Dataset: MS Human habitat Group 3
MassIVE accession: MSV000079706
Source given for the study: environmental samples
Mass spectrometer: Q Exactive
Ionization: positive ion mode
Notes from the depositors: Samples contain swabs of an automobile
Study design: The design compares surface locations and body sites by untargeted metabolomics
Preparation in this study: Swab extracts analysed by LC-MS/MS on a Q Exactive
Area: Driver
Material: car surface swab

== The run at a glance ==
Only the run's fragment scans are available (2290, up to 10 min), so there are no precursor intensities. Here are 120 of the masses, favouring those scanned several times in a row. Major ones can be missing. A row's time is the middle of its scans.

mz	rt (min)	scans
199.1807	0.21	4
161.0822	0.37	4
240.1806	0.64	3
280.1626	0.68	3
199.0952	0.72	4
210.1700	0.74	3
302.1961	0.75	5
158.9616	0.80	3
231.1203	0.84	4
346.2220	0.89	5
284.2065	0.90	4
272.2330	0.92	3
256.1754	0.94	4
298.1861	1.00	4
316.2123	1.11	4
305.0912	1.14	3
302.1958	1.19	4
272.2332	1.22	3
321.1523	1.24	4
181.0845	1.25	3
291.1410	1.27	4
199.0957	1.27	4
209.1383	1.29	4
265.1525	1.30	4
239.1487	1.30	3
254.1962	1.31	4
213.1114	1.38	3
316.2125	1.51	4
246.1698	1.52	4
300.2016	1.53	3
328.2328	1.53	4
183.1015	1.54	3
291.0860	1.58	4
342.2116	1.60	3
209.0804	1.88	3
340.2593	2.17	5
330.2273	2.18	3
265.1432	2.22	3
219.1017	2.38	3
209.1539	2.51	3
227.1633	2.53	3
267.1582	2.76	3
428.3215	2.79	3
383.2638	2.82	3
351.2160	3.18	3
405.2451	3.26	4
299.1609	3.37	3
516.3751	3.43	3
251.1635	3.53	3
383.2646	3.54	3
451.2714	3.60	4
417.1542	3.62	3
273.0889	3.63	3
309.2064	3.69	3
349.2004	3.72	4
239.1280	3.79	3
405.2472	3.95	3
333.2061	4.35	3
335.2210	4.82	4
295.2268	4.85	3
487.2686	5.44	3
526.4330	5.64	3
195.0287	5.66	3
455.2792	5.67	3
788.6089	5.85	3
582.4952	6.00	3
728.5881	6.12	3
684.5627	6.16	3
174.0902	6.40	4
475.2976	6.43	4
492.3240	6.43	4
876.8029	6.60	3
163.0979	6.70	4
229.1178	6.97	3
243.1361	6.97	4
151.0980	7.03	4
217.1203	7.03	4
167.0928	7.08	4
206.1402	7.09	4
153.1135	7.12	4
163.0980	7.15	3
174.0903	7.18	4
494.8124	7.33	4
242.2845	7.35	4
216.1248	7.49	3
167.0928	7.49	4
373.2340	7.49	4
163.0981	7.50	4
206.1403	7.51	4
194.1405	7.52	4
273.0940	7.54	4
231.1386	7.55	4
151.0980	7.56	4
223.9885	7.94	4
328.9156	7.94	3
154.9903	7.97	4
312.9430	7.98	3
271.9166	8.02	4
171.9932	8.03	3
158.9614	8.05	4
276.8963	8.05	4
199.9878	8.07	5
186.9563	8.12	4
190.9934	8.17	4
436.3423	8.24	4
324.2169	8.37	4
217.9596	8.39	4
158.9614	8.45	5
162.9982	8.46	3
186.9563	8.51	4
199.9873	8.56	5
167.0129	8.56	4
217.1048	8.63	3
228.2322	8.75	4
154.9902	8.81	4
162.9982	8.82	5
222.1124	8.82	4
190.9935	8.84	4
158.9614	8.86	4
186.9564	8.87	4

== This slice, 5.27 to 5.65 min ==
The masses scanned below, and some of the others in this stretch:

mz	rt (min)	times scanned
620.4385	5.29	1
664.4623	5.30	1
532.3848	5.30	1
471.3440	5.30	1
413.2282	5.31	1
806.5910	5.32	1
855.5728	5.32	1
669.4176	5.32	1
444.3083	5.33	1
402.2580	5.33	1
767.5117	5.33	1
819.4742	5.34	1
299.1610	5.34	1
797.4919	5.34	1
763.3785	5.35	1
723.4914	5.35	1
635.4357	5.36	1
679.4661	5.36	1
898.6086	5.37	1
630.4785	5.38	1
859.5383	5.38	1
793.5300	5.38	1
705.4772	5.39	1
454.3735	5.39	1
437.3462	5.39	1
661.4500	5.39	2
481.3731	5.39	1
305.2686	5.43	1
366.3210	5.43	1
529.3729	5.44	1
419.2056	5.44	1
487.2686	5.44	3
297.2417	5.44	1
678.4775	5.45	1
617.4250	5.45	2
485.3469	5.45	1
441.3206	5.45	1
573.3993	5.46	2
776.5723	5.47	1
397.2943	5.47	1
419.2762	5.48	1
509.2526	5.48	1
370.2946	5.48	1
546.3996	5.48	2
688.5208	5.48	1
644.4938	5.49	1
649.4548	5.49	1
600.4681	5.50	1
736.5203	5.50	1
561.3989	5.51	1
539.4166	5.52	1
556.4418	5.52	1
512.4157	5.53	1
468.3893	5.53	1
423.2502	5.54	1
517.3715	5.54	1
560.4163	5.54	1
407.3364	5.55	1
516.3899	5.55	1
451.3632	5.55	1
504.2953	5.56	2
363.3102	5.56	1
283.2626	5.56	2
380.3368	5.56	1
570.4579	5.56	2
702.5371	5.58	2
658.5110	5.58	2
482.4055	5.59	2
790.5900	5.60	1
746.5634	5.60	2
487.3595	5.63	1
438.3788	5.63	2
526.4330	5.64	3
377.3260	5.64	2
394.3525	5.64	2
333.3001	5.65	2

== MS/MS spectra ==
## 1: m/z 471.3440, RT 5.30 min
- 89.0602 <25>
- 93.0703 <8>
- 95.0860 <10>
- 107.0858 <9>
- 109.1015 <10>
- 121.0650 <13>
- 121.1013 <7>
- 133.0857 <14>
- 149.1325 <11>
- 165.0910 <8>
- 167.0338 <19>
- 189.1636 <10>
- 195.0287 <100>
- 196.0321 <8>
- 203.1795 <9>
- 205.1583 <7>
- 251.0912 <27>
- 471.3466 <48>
Small ions: 149.1325 C11H17+, 121.1013 C9H13+, 121.0650 C8H9O+, 109.1015 C8H13+, 107.0858 C8H11+, 95.0860 C7H11+, 93.0703 C7H9+, 89.0602 C4H9O2+. Commonly read as 89.0602 (polyethylene glycol unit), though other structures fit.

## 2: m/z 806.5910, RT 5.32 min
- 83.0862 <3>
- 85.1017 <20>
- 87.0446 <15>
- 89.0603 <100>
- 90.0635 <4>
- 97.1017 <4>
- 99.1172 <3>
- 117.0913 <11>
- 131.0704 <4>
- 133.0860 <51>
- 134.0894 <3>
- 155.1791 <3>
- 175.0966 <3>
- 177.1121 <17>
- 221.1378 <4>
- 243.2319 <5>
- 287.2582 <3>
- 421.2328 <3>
Small ions: 117.0913 C6H13O2+, 89.0603 C4H9O2+, 87.0446 C4H7O2+, 85.1017 C6H13+. Commonly read as 89.0603 (polyethylene glycol unit), though other structures fit.

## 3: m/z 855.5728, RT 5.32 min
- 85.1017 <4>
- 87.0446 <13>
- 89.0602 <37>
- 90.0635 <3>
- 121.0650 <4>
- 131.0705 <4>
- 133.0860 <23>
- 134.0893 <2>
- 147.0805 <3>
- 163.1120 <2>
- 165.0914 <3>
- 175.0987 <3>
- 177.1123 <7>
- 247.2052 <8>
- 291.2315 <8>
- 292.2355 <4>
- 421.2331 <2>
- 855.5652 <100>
Small ions: 163.1120 C11H15O+, 131.0705 C6H11O3+, 121.0650 C8H9O+, 89.0602 C4H9O2+, 87.0446 C4H7O2+, 85.1017 C6H13+. Commonly read as 89.0602 (polyethylene glycol unit), though other structures fit.

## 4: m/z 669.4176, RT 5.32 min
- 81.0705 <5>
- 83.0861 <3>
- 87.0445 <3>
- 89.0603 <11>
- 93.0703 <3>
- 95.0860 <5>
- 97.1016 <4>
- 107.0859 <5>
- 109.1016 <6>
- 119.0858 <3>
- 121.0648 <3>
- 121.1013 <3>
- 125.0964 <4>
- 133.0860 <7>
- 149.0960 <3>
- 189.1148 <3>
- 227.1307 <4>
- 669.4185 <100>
Best ion formula, uncertain: C34H62NaO11+. Another ion of the same compound would help confirm this. Estimated probability 0.71.
Fragment ions: 81.0705 C6H9+; 83.0861 C6H11+; 87.0445 C4H7O2+; 89.0603 C4H9O2+; 93.0703 C7H9+; 95.0860 C7H11+; 97.1016 C7H13+; 107.0859 C8H11+; 109.1016 C8H13+; 119.0858 C9H11+; 121.0648 C8H9O+; 121.1013 C9H13+; 125.0964 C8H13O+; 149.0960 C10H13O+; 669.4185 C34H62NaO11+ (precursor)

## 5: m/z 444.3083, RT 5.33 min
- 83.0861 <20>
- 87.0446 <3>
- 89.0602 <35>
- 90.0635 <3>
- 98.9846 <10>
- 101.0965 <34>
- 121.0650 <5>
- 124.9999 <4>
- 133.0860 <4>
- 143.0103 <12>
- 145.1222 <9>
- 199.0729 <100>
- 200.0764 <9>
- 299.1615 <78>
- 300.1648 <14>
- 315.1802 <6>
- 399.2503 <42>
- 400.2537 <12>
C20H47NO7P+; most likely C20H43O7P as [M+NH4]+. No structure assigned. Estimated probability 0.84.
Ranked candidates for C20H43O7P [M+NH4]+: CCCCCCOCCOP(=O)(OCCOCCCC)OCCOCCCC (in silico), p=10%; not listed, p=90%
Fragment ions: 83.0861 C6H11+; 89.0602 C4H9O2+; 98.9846 H4O4P+; 101.0965 C6H13O+; 121.0650 C8H9O+; 143.0103 C2H8O5P+; 145.1222 C8H17O2+; 199.0729 C6H16O5P+; 299.1615 C12H28O6P+; 399.2503 C18H40O7P+ (C2H7N lost)

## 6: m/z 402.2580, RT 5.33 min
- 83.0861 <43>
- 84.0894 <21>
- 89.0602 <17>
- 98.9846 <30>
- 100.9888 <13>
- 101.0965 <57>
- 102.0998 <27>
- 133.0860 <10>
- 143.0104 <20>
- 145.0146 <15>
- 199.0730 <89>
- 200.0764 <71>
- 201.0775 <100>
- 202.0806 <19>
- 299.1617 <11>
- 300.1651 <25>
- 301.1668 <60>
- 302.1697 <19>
Small ions: 101.0965 C6H13O+, 89.0602 C4H9O2+, 83.0861 C6H11+. Commonly read as 89.0602 (polyethylene glycol unit), though other structures fit.

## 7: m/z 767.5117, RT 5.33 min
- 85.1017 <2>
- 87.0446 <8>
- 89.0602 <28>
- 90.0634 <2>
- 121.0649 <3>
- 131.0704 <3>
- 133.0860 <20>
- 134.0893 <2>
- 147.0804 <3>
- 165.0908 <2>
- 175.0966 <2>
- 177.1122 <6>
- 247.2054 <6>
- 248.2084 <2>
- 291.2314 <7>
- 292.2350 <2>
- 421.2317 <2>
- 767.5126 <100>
Small ions: 131.0704 C6H11O3+, 121.0649 C8H9O+, 89.0602 C4H9O2+, 87.0446 C4H7O2+, 85.1017 C6H13+. Commonly read as 89.0602 (polyethylene glycol unit), though other structures fit.

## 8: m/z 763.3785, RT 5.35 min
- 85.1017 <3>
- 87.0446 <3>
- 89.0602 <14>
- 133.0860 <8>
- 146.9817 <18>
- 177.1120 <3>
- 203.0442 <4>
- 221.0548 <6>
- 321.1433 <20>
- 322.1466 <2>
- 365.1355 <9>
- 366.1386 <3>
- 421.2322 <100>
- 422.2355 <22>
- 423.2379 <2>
Small ions: 89.0602 C4H9O2+.

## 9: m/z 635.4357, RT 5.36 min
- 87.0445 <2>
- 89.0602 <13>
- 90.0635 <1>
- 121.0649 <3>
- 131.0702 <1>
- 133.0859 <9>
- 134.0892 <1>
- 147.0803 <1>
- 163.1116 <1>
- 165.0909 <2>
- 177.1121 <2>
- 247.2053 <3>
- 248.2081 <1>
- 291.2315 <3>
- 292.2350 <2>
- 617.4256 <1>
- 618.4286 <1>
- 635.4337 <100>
[M+Na]+ of C31H64O11; a weak lead is CCCCCCCCCCCOCCOCCOCCOCCOCCOCCOCCOCCOCCOCCO or something close to it. Estimated probability 0.51. Likely class: Organooxygen compounds. Another ion of the same compound would help confirm this.
Fragment ions: 87.0445 C4H7O2+; 89.0602 C4H9O2+; 121.0649 C8H9O+; 131.0702 C6H11O3+; 147.0803 C10H11O+; 163.1116 C11H15O+; 165.0909 C10H13O2+; 177.1121 C8H17O4+; 247.2053 C17H27O+; 291.2315 C19H31O2+; 617.4256 C31H62NaO10+ (H2O lost); 635.4337 C31H64NaO11+ (precursor)

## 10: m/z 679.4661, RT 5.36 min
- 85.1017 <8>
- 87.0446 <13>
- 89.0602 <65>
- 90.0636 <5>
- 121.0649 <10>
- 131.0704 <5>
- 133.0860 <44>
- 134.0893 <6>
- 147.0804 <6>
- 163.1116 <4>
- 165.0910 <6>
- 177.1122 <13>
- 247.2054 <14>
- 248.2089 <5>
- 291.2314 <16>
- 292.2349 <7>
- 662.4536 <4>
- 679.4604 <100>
Small ions: 131.0704 C6H11O3+, 121.0649 C8H9O+, 89.0602 C4H9O2+, 87.0446 C4H7O2+, 85.1017 C6H13+. Commonly read as 89.0602 (polyethylene glycol unit), though other structures fit. Ranked ion formulas (unconfirmed): C34H68N2O9P+ 0.18.

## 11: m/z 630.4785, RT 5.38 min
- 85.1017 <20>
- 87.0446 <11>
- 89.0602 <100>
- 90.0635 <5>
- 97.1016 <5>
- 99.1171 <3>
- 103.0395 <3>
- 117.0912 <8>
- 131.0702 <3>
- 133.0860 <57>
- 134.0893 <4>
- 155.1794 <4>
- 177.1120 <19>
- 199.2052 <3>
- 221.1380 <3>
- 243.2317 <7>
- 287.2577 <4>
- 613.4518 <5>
Appears at about the same time as scan 9, and the two masses fit one molecule, C31H64O11, as [M+Na]+ there and [M+NH4]+ here. [M+NH4]+ of C31H64O11; a weak lead is CCCCCCCCCCCOCCOCCOCCOCCOCCOCCOCCOCCOCCOCCO or something close to it. Estimated probability 0.57. Likely class: Organooxygen compounds.
Fragment ions: 85.1017 C6H13+; 87.0446 C4H7O2+; 89.0602 C4H9O2+; 97.1016 C7H13+; 117.0912 C6H13O2+; 177.1120 C8H17O4+; 243.2317 C15H31O2+; 287.2577 C17H35O3+; 613.4518 C31H65O11+ (NH3 lost)

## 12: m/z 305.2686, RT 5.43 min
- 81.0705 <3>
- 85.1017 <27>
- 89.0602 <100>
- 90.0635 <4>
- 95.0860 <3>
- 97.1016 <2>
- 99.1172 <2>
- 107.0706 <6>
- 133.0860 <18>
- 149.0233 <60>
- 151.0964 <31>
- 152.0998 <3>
[M+H]+ of C17H36O4; a weak lead is 2-[2-(2-undecoxyethoxy)ethoxy]ethanol, CCCCCCCCCCCOCCOCCOCCO or something close to it. Estimated probability 0.50. Likely class: Organooxygen compounds.
Ranked candidates for C17H36O4 [M+H]+: 2-[2-(2-undecoxyethoxy)ethoxy]ethanol, CCCCCCCCCCCOCCOCCOCCO, p=36%; not listed, p=64%
Fragment ions: 85.1017 C6H13+; 107.0706 C4H11O3+; 151.0964 C6H15O4+

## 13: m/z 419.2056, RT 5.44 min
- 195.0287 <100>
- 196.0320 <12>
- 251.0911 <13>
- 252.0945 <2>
Best ion formula, uncertain: C23H31O7+. Estimated probability 0.70.
Ranked candidates for C23H30O7 [M+H]+: MX-1, CC1CCC2C(C)(C)C(O)C(O)CC2(C)C12Cc1c(O)cc(C=O)c(C(=O)O)c1O2, p=8%; CC1CCC2C(C)(C)C(O)C(O)CC2(C)C12Cc1c(O)cc(C(=O)O)c(C=O)c1O2, p=6%; not listed, p=86%
Fragment ions: 195.0287 C9H7O5+; 251.0911 C13H15O5+

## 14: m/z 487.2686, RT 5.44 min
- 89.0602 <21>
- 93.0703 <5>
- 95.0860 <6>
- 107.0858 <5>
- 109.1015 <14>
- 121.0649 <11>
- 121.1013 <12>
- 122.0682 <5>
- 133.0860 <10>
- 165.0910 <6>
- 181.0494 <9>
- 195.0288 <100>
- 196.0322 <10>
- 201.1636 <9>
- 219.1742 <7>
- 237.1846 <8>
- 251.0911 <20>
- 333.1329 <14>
C28H39O7+; most likely C28H38O7 as [M+H]+. No structure assigned. Estimated probability 0.95. Likely class: Prenol lipids.
Ranked candidates for C28H38O7 [M+H]+: Macrocarpal N, CC(=O)CCC1C(C2C(=O)CCC2(C)C(CC(C)C)c2c(O)c(C=O)c(O)c(C=O)c2O)C1(C)C, p=27%; not listed, p=73%
Fragment ions: 93.0703 C7H9+; 95.0860 C7H11+; 107.0858 C8H11+; 109.1015 C8H13+; 121.0649 C8H9O+; 121.1013 C9H13+; 165.0910 C10H13O2+; 181.0494 C9H9O4+; 195.0288 C9H7O5+; 201.1636 C15H21+; 219.1742 C15H23O+; 237.1846 C15H25O2+; 251.0911 C13H15O5+; 333.1329 C18H21O6+

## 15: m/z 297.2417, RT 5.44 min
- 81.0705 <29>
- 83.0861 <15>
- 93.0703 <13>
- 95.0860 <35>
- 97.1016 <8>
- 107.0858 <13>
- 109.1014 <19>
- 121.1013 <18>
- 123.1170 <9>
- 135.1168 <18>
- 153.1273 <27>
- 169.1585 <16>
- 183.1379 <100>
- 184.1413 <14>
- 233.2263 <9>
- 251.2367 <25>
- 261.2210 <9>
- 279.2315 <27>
Composition C18H33O3+; not identified further. Estimated probability 1.00.
Fragment ions: 81.0705 C6H9+; 83.0861 C6H11+; 93.0703 C7H9+; 95.0860 C7H11+; 97.1016 C7H13+; 107.0858 C8H11+; 109.1014 C8H13+; 121.1013 C9H13+; 123.1170 C9H15+; 135.1168 C10H15+; 153.1273 C10H17O+; 169.1585 C11H21O+; 183.1379 C11H19O2+; 233.2263 C17H29+ (CH2O2 + H2O lost); 251.2367 C17H31O+ (CH2O2 lost); 261.2210 C18H29O+ (2 H2O lost); 279.2315 C18H31O2+ (H2O lost)

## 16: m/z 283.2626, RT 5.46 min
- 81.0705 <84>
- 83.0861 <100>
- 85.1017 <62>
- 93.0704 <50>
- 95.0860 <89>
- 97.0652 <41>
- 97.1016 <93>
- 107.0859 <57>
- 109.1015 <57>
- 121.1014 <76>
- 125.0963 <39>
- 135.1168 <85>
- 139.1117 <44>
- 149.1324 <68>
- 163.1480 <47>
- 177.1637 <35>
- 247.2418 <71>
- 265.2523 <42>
Composition C18H35O2+; not identified further. Estimated probability 1.00.
Fragment ions: 81.0705 C6H9+; 83.0861 C6H11+; 85.1017 C6H13+; 93.0704 C7H9+; 95.0860 C7H11+; 97.0652 C6H9O+; 97.1016 C7H13+; 107.0859 C8H11+; 109.1015 C8H13+; 121.1014 C9H13+; 125.0963 C8H13O+; 135.1168 C10H15+; 139.1117 C9H15O+; 149.1324 C11H17+; 247.2418 C18H31+ (2 H2O lost); 265.2523 C18H33O+ (H2O lost)

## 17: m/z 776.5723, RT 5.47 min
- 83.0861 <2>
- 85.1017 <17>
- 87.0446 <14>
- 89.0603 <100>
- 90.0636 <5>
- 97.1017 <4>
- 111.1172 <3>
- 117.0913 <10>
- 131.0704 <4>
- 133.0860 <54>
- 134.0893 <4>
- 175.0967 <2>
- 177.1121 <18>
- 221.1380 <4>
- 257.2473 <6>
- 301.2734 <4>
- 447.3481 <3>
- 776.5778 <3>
Best ion formula, uncertain: C38H82NO14+. Estimated probability 0.50. Likely class: Organooxygen compounds.
Ranked candidates for C38H78O14 [M+NH4]+: CCCCCCCCCCCCOCCOCCOCCOCCOCCOCCOCCOCCOCCOCCOCCOCCOCCO, p=42%; not listed, p=58%
Fragment ions: 85.1017 C6H13+; 87.0446 C4H7O2+; 89.0603 C4H9O2+; 97.1017 C7H13+; 117.0913 C6H13O2+; 131.0704 C6H11O3+; 177.1121 C8H17O4+; 257.2473 C16H33O2+; 776.5778 C38H82NO14+ (precursor)

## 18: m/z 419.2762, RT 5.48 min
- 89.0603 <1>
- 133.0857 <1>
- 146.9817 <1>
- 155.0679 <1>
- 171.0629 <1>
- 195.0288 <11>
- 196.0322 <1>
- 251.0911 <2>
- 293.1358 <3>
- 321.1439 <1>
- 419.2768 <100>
Composition C23H40NaO5+; not identified further. Another ion of the same compound would help confirm this.

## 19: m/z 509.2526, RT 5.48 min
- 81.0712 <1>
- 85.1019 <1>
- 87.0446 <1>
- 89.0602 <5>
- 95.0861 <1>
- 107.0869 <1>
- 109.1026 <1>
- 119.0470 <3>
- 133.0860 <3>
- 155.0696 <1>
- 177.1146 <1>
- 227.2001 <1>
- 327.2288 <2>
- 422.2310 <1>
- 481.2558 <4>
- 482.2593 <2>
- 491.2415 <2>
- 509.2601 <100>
Appears at about the same time as scan 14, and together they fit one molecule, C28H38O7, as [M+H]+ there and [M+Na]+ here. Going by this scan only: Mass differences fit H2O to 491.2415. Small ions: 95.0861 C7H11+, 89.0602 C4H9O2+, 87.0446 C4H7O2+, 85.1019 C6H13+. Commonly read as 89.0602 (polyethylene glycol unit), though other structures fit.

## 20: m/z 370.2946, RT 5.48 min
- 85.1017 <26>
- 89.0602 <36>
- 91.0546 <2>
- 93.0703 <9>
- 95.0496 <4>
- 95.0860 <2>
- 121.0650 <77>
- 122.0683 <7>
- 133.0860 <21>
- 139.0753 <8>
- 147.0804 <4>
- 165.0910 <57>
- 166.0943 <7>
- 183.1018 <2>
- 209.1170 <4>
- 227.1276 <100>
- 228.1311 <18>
C21H40NO4+; most likely C21H36O4 as [M+NH4]+. No structure assigned. Estimated probability 0.98. Likely class: Phenol ethers.
Ranked candidates for C21H36O4 [M+NH4]+: CCCCCCC(C)(C)c1ccc(OCCOCCOCCO)cc1, p=29%; not listed, p=71%
Fragment ions: 85.1017 C6H13+; 93.0703 C7H9+; 121.0650 C8H9O+; 139.0753 C8H11O2+; 147.0804 C10H11O+; 165.0910 C10H13O2+; 227.1276 C12H19O4+

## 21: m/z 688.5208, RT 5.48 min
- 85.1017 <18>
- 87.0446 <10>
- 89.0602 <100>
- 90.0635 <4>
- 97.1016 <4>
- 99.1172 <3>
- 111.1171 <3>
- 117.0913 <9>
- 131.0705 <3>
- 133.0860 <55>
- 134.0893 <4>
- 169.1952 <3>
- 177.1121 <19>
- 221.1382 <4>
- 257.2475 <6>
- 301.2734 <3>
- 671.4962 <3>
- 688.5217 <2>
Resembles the [M+NH4]+ spectrum of Polidocanol (CCCCCCCCCCCCOCCOCCOCCOCCOCCOCCOCCOCCOCCO, m/z 600.4681); the precursor differs by +C4H8O2. So [M+NH4]+ of C34H70O12. The formula is firmer than the structure.
Fragment ions: 85.1017 C6H13+; 87.0446 C4H7O2+; 89.0602 C4H9O2+; 97.1016 C7H13+; 99.1172 C7H15+; 111.1171 C8H15+; 117.0913 C6H13O2+; 131.0705 C6H11O3+; 169.1952 C12H25+; 177.1121 C8H17O4+; 221.1382 C10H21O5+; 257.2475 C16H33O2+; 301.2734 C18H37O3+; 671.4962 C34H71O12+ (NH3 lost); 688.5217 C34H74NO12+ (precursor)

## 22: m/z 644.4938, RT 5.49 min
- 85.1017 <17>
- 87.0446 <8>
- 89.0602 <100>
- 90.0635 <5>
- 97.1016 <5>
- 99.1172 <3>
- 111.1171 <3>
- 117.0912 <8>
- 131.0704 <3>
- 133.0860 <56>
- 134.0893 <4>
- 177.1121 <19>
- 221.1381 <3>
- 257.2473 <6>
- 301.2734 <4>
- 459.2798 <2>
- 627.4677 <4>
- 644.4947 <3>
Level 3: related to the [M+NH4]+ ion of Polidocanol, CCCCCCCCCCCCOCCOCCOCCOCCOCCOCCOCCOCCOCCO, with +C2H4O (+44.0262 Da). Likely C32H66O11, observed as [M+NH4]+. The scaffold is a hypothesis.
Fragment ions: 85.1017 C6H13+; 87.0446 C4H7O2+; 89.0602 C4H9O2+; 97.1016 C7H13+; 99.1172 C7H15+; 111.1171 C8H15+; 117.0912 C6H13O2+; 131.0704 C6H11O3+; 177.1121 C8H17O4+; 221.1381 C10H21O5+; 257.2473 C16H33O2+; 301.2734 C18H37O3+; 459.2798 C20H43O11+; 627.4677 C32H67O11+ (NH3 lost); 644.4947 C32H70NO11+ (precursor)

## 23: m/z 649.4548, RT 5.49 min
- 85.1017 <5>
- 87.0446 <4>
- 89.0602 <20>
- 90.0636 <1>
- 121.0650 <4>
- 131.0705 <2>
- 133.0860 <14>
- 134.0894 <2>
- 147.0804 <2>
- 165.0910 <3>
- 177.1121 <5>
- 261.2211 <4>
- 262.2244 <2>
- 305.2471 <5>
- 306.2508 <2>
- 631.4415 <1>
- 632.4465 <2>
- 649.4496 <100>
Small ions: 131.0705 C6H11O3+, 121.0650 C8H9O+, 89.0602 C4H9O2+, 87.0446 C4H7O2+, 85.1017 C6H13+. Commonly read as 89.0602 (polyethylene glycol unit), though other structures fit. Ranked ion formulas (unconfirmed): C33H66N2O8P+ 0.36.

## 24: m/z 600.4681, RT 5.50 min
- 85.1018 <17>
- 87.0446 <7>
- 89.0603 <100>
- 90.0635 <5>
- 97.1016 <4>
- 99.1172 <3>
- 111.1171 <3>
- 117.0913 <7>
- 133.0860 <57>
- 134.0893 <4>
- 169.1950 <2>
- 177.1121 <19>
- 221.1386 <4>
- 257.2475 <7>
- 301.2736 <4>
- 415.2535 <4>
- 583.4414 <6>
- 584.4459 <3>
C30H66NO10+; most likely C30H62O10 as [M+NH4]+. No structure assigned. Estimated probability 0.97. Likely class: Organooxygen compounds.
Ranked candidates for C30H62O10 [M+NH4]+: CCCCCCCCCCOCC(C)OCC(C)OCCOCCOCCOCCOCCOCCOCCO, p=51%; Polidocanol, CCCCCCCCCCCCOCCOCCOCCOCCOCCOCCOCCOCCOCCO, p=3%; not listed, p=46%
Fragment ions: 85.1018 C6H13+; 87.0446 C4H7O2+; 89.0603 C4H9O2+; 117.0913 C6H13O2+; 177.1121 C8H17O4+; 257.2475 C16H33O2+; 301.2736 C18H37O3+; 583.4414 C30H63O10+ (NH3 lost)

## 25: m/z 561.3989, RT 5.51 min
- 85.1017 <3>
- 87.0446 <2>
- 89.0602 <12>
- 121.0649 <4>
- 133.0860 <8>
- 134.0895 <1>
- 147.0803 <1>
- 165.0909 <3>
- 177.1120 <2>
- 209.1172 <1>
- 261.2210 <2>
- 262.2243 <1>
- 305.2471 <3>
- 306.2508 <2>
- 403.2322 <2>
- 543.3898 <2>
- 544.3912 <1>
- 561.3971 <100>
[M+Na]+ of C28H58O9; a weak lead is Octaethylene glycol monododecyl ether, CCCCCCCCCCCCOCCOCCOCCOCCOCCOCCOCCOCCO or something close to it. Another ion of the same compound would help confirm this. Estimated probability 0.51.
Fragment ions: 85.1017 C6H13+; 87.0446 C4H7O2+; 89.0602 C4H9O2+; 121.0649 C8H9O+; 147.0803 C10H11O+; 165.0909 C10H13O2+; 177.1120 C8H17O4+; 209.1172 C12H17O3+; 261.2210 C18H29O+; 305.2471 C20H33O2+; 403.2322 C18H36NaO8+; 561.3971 C28H58NaO9+ (precursor)

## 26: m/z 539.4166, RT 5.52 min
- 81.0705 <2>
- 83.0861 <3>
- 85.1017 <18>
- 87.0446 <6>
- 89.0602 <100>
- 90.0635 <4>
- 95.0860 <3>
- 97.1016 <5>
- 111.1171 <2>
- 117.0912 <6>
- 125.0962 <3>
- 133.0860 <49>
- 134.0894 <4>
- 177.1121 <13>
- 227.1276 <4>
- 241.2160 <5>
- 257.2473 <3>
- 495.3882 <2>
Elutes with scan 25, and the two masses fit one molecule, C28H58O9, as [M+Na]+ there and [M+H]+ here. So this ion is probably C28H59O9+.
Fragment ions: 85.1017 C6H13+; 87.0446 C4H7O2+; 89.0602 C4H9O2+; 97.1016 C7H13+; 117.0912 C6H13O2+; 177.1121 C8H17O4+; 241.2160 C15H29O2+

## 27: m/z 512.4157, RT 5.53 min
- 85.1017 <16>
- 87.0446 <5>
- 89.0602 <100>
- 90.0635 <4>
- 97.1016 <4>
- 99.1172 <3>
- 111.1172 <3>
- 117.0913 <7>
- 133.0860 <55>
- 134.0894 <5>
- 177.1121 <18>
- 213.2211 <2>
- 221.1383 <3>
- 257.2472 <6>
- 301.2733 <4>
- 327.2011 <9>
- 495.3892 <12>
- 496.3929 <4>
Likely Dodecylheptaglycol, CCCCCCCCCCCCOCCOCCOCCOCCOCCOCCOCCO or a close isomer (C26H54O8, [M+NH4]+). Estimated probability 0.70.
Fragment ions: 85.1017 C6H13+; 87.0446 C4H7O2+; 89.0602 C4H9O2+; 97.1016 C7H13+; 117.0913 C6H13O2+; 177.1121 C8H17O4+; 257.2472 C16H33O2+; 327.2011 C14H31O8+; 495.3892 C26H55O8+ (NH3 lost)

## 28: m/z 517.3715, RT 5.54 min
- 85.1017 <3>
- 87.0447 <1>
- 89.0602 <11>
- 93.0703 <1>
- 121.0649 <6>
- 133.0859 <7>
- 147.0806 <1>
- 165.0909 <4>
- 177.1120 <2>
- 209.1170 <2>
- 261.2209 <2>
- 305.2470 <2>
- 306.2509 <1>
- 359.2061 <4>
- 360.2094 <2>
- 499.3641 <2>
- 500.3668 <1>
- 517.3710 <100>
Comes out with scan 27, and the two masses fit one molecule, C26H54O8, as [M+NH4]+ there and [M+Na]+ here. So this ion is probably C26H54NaO8+.
Fragment ions: 85.1017 C6H13+; 87.0447 C4H7O2+; 89.0602 C4H9O2+; 93.0703 C7H9+; 121.0649 C8H9O+; 147.0806 C10H11O+; 165.0909 C10H13O2+; 177.1120 C8H17O4+; 209.1170 C12H17O3+; 261.2209 C18H29O+; 517.3710 C26H54NaO8+ (precursor)

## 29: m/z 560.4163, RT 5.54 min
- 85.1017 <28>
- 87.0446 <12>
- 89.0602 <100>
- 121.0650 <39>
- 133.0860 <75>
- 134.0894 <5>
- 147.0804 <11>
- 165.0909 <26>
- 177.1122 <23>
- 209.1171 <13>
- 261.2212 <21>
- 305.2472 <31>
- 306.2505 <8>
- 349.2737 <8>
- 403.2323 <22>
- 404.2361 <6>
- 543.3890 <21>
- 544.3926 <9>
C30H58NO8+; most likely C30H54O8 as [M+NH4]+. No structure assigned. Estimated probability 0.99.
Fragment ions: 85.1017 C6H13+; 87.0446 C4H7O2+; 121.0650 C8H9O+; 147.0804 C10H11O+; 165.0909 C10H13O2+; 209.1171 C12H17O3+; 261.2212 C18H29O+; 305.2472 C20H33O2+; 403.2323 C20H35O8+; 543.3890 C30H55O8+ (NH3 lost)

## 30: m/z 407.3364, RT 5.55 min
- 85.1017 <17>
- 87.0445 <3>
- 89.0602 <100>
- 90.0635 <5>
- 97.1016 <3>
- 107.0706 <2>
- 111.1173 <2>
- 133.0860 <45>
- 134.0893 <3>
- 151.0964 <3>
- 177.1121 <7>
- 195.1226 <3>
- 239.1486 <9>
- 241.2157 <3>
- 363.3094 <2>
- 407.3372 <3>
Tentative: Laureth-5 (C22H46O6, [M+H]+), CCCCCCCCCCCCOCCOCCOCCOCCOCCO, or a close isomer. Chain isomers are possible.
Fragment ions: 85.1017 C6H13+; 97.1016 C7H13+; 111.1173 C8H15+; 151.0964 C6H15O4+; 195.1226 C8H19O5+; 239.1486 C10H23O6+; 407.3372 C22H47O6+ (precursor)

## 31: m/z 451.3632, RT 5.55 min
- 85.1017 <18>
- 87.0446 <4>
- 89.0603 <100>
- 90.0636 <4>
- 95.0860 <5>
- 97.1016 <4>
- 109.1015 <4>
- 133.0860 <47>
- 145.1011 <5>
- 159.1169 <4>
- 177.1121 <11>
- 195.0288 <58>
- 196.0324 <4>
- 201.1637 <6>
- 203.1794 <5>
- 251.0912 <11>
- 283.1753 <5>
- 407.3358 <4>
[M+H]+ of C24H50O7; a weak lead is Hexaethylene glycol monododecyl ether, CCCCCCCCCCCCOCCOCCOCCOCCOCCOCCO or something close to it. Estimated probability 0.53. Likely class: Organooxygen compounds.
Fragment ions: 85.1017 C6H13+; 87.0446 C4H7O2+; 95.0860 C7H11+; 145.1011 C11H13+; 201.1637 C15H21+; 203.1794 C15H23+; 283.1753 C12H27O7+

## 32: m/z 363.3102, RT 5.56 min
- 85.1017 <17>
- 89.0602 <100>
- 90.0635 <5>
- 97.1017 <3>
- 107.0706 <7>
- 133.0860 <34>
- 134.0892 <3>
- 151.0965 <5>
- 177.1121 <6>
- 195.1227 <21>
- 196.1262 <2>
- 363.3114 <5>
Composition C20H43O5+; not identified further. Estimated probability 1.00. Likely class: Organooxygen compounds.
Fragment ions: 85.1017 C6H13+; 107.0706 C4H11O3+; 151.0965 C6H15O4+; 195.1227 C8H19O5+; 363.3114 C20H43O5+ (precursor)

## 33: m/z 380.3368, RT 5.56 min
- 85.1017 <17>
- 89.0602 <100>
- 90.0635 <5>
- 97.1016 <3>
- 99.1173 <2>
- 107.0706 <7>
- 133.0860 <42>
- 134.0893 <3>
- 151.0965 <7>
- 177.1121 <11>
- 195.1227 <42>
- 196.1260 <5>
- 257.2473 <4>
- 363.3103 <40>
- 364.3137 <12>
Likely 3,6,9,12-Tetraoxatetracosan-1-ol, CCCCCCCCCCCCOCCOCCOCCOCCO or a close isomer (C20H42O5, [M+NH4]+). Estimated probability 0.82. Likely class: Organooxygen compounds.
Fragment ions: 85.1017 C6H13+; 107.0706 C4H11O3+; 151.0965 C6H15O4+; 195.1227 C8H19O5+; 363.3103 C20H43O5+ (NH3 lost)

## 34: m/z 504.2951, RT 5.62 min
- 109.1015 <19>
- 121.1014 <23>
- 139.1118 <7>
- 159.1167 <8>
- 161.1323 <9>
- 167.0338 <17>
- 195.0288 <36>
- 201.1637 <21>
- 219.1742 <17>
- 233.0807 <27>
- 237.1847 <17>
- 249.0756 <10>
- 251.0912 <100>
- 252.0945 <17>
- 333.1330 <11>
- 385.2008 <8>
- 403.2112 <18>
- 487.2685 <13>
C28H42NO7+; most likely C28H38O7 as [M+NH4]+. No structure assigned. Estimated probability 0.98.
Ranked candidates for C28H38O7 [M+NH4]+: Macrocarpal N, CC(=O)CCC1C(C2C(=O)CCC2(C)C(CC(C)C)c2c(O)c(C=O)c(O)c(C=O)c2O)C1(C)C, p=13%; not listed, p=87%
Fragment ions: 109.1015 C8H13+; 121.1014 C9H13+; 139.1118 C9H15O+; 159.1167 C12H15+; 161.1323 C12H17+; 167.0338 C8H7O4+; 195.0288 C9H7O5+; 201.1637 C15H21+; 219.1742 C15H23O+; 233.0807 C13H13O4+; 237.1847 C15H25O2+; 249.0756 C13H13O5+; 251.0912 C13H15O5+; 333.1330 C18H21O6+; 385.2008 C23H29O5+; 403.2112 C23H31O6+; 487.2685 C28H39O7+ (NH3 lost)

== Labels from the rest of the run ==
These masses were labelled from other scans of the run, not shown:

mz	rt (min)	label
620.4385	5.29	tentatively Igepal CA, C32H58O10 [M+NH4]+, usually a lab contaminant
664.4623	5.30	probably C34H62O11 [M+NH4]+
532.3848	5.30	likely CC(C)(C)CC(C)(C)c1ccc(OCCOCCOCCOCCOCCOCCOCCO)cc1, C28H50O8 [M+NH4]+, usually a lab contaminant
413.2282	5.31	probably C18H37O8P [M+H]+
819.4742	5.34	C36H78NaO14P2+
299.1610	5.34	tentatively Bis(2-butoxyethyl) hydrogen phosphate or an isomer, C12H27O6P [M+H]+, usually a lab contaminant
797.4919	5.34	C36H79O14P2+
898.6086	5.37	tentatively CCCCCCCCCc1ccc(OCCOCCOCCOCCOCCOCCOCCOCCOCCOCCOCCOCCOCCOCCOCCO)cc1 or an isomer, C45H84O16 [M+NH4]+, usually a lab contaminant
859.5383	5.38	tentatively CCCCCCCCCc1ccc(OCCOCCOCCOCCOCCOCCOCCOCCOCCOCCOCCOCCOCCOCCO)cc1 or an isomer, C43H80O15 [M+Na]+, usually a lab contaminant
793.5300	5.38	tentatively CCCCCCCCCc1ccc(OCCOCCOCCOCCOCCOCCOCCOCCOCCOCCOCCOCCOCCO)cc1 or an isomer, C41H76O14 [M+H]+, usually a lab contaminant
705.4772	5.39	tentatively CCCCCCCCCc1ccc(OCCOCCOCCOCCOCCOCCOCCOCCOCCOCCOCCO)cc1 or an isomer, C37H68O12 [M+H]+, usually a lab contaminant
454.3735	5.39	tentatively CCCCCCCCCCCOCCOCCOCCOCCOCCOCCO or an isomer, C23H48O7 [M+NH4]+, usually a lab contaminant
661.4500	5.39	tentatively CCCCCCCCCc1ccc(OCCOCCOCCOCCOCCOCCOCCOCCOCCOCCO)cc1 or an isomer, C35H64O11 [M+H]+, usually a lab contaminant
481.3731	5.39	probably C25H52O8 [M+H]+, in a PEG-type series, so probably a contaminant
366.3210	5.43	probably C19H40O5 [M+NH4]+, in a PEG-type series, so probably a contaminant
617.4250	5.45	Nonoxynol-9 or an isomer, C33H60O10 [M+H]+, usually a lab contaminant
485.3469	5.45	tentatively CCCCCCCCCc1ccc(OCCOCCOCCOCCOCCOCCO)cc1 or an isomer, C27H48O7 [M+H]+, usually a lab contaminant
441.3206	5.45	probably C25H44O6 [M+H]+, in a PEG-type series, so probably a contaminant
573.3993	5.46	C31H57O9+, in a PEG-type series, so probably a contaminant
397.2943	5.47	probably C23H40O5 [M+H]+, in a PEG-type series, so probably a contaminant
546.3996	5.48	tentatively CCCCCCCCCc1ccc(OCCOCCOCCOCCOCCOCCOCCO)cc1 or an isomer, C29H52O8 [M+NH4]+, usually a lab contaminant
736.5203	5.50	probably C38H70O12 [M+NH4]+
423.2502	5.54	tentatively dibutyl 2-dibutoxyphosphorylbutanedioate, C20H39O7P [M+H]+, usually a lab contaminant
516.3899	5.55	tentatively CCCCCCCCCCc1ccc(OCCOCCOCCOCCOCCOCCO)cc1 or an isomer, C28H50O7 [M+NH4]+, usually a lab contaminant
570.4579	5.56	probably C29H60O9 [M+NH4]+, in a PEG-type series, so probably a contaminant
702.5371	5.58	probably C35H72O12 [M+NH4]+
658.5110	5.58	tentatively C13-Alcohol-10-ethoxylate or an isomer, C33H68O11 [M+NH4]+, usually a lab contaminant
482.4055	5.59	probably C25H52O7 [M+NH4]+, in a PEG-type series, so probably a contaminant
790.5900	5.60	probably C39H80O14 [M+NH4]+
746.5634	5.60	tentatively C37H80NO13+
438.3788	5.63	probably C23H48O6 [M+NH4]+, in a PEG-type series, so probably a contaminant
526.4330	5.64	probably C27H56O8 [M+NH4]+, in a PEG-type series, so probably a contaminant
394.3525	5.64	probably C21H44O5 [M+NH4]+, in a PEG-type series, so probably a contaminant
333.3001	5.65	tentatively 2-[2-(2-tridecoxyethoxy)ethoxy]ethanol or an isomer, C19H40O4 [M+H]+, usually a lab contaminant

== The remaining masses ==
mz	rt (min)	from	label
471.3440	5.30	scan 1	no label
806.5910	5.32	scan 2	no label
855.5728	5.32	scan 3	no label
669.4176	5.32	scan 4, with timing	probably [M+Na]+ of the molecule that gives 664.4623 (C34H62O11)
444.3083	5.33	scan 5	probably C20H43O7P [M+NH4]+
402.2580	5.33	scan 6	no label
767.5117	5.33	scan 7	no label
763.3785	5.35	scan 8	no label
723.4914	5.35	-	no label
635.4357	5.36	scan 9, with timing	probably [M+Na]+ of the molecule that gives 630.4785 (tentatively CCCCCCCCCCCOCCOCCOCCOCCOCCOCCOCCOCCOCCOCCO or an isomer), usually a lab contaminant
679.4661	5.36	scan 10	no label
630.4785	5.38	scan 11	tentatively CCCCCCCCCCCOCCOCCOCCOCCOCCOCCOCCOCCOCCOCCO or an isomer, C31H64O11 [M+NH4]+, usually a lab contaminant
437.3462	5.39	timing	probably [M+H]+ of the molecule that gives 454.3735 (tentatively CCCCCCCCCCCOCCOCCOCCOCCOCCOCCO or an isomer), usually a lab contaminant
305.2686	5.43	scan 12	tentatively 2-[2-(2-undecoxyethoxy)ethoxy]ethanol or an isomer, C17H36O4 [M+H]+, usually a lab contaminant
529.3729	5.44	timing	probably [M+H]+ of the molecule that gives 546.3996 (tentatively CCCCCCCCCc1ccc(OCCOCCOCCOCCOCCOCCOCCO)cc1 or an isomer), usually a lab contaminant
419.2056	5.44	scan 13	tentatively C23H31O7+
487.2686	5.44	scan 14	probably C28H38O7 [M+H]+
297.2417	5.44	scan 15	C18H33O3+
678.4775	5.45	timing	probably [M+NH4]+ of the molecule that gives 661.4500 (C35H64O11), usually a lab contaminant
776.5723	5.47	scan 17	tentatively C38H82NO14+
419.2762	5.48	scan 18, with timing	probably [M+Na]+ of the molecule that gives 397.2943 (C23H40O5), in a PEG-type series, so probably a contaminant
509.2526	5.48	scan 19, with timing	probably [M+Na]+ of the molecule that gives 487.2686 (C28H38O7)
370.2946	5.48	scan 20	probably C21H36O4 [M+NH4]+, in a PEG-type series, so probably a contaminant
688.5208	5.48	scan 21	probably C34H70O12 [M+NH4]+, in a PEG-type series, so probably a contaminant
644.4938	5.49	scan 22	probably C32H66O11 [M+NH4]+, in a PEG-type series, so probably a contaminant
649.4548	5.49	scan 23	no label
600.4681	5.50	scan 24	probably C30H62O10 [M+NH4]+, in a PEG-type series, so probably a contaminant
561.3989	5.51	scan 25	tentatively Octaethylene glycol monododecyl ether or an isomer, C28H58O9 [M+Na]+, usually a lab contaminant
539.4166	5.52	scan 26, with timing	probably [M+H]+ of the molecule that gives 561.3989 (tentatively Octaethylene glycol monododecyl ether or an isomer), usually a lab contaminant
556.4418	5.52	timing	probably [M+NH4]+ of the molecule that gives 561.3989 (tentatively Octaethylene glycol monododecyl ether or an isomer), usually a lab contaminant
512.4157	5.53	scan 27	likely Dodecylheptaglycol or an isomer, C26H54O8 [M+NH4]+, usually a lab contaminant
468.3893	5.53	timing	probably [M+NH4]+ of the molecule that gives 451.3632 (tentatively Hexaethylene glycol monododecyl ether or an isomer), usually a lab contaminant
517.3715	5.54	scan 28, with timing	probably [M+Na]+ of the molecule that gives 512.4157 (likely Dodecylheptaglycol or an isomer), usually a lab contaminant
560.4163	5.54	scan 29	probably C30H54O8 [M+NH4]+
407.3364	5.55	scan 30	tentatively Laureth-5 or an isomer, C22H46O6 [M+H]+, usually a lab contaminant
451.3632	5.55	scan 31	tentatively Hexaethylene glycol monododecyl ether or an isomer, C24H50O7 [M+H]+, usually a lab contaminant
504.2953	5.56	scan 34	probably C28H38O7 [M+NH4]+
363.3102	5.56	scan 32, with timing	probably [M+H]+ of the molecule that gives 380.3368 (likely 3,6,9,12-Tetraoxatetracosan-1-ol or an isomer), usually a lab contaminant
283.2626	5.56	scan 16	C18H35O2+
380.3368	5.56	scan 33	likely 3,6,9,12-Tetraoxatetracosan-1-ol or an isomer, C20H42O5 [M+NH4]+, usually a lab contaminant
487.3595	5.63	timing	probably [M+Na]+ of the molecule that gives 482.4055 (C25H52O7), in a PEG-type series, so probably a contaminant
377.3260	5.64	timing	probably [M+H]+ of the molecule that gives 394.3525 (C21H44O5), in a PEG-type series, so probably a contaminant

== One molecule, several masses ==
- At 5.30 min, 2 masses probably come from one molecule, C34H62O11: 664.4623 [M+NH4]+ and 669.4176 [M+Na]+.
- At 5.38 min, 2 masses probably come from one molecule, tentatively CCCCCCCCCCCOCCOCCOCCOCCOCCOCCOCCOCCOCCOCCO or an isomer (C31H64O11), usually a lab contaminant: 630.4785 [M+NH4]+ and 635.4357 [M+Na]+.
- At 5.39 min, 2 masses probably come from one molecule, tentatively CCCCCCCCCCCOCCOCCOCCOCCOCCOCCO or an isomer (C23H48O7), usually a lab contaminant: 454.3735 [M+NH4]+ and 437.3462 [M+H]+.
- At 5.39 min, 2 masses probably come from one molecule, tentatively CCCCCCCCCc1ccc(OCCOCCOCCOCCOCCOCCOCCOCCOCCOCCO)cc1 or an isomer (C35H64O11), usually a lab contaminant: 661.4500 [M+H]+ and 678.4775 [M+NH4]+.
- At 5.44 min, 2 masses probably come from one molecule, C28H38O7: 487.2686 [M+H]+ and 509.2526 [M+Na]+.
- At 5.47 min, 2 masses probably come from one molecule, C23H40O5, in a PEG-type series, so probably a contaminant: 397.2943 [M+H]+ and 419.2762 [M+Na]+.
- At 5.48 min, 2 masses probably come from one molecule, tentatively CCCCCCCCCc1ccc(OCCOCCOCCOCCOCCOCCOCCO)cc1 or an isomer (C29H52O8), usually a lab contaminant: 546.3996 [M+NH4]+ and 529.3729 [M+H]+.
- At 5.51 min, 3 masses probably come from one molecule, tentatively Octaethylene glycol monododecyl ether or an isomer (C28H58O9), usually a lab contaminant: 561.3989 [M+Na]+, 539.4166 [M+H]+ and 556.4418 [M+NH4]+.
- At 5.53 min, 2 masses probably come from one molecule, likely Dodecylheptaglycol or an isomer (C26H54O8), usually a lab contaminant: 512.4157 [M+NH4]+ and 517.3715 [M+Na]+.
- At 5.55 min, 2 masses probably come from one molecule, tentatively Hexaethylene glycol monododecyl ether or an isomer (C24H50O7), usually a lab contaminant: 451.3632 [M+H]+ and 468.3893 [M+NH4]+.
- At 5.56 min, 2 masses probably come from one molecule, likely 3,6,9,12-Tetraoxatetracosan-1-ol or an isomer (C20H42O5), usually a lab contaminant: 380.3368 [M+NH4]+ and 363.3102 [M+H]+.
- At 5.59 min, 2 masses probably come from one molecule, C25H52O7, in a PEG-type series, so probably a contaminant: 482.4055 [M+NH4]+ and 487.3595 [M+Na]+.
- At 5.64 min, 2 masses probably come from one molecule, C21H44O5, in a PEG-type series, so probably a contaminant: 394.3525 [M+NH4]+ and 377.3260 [M+H]+.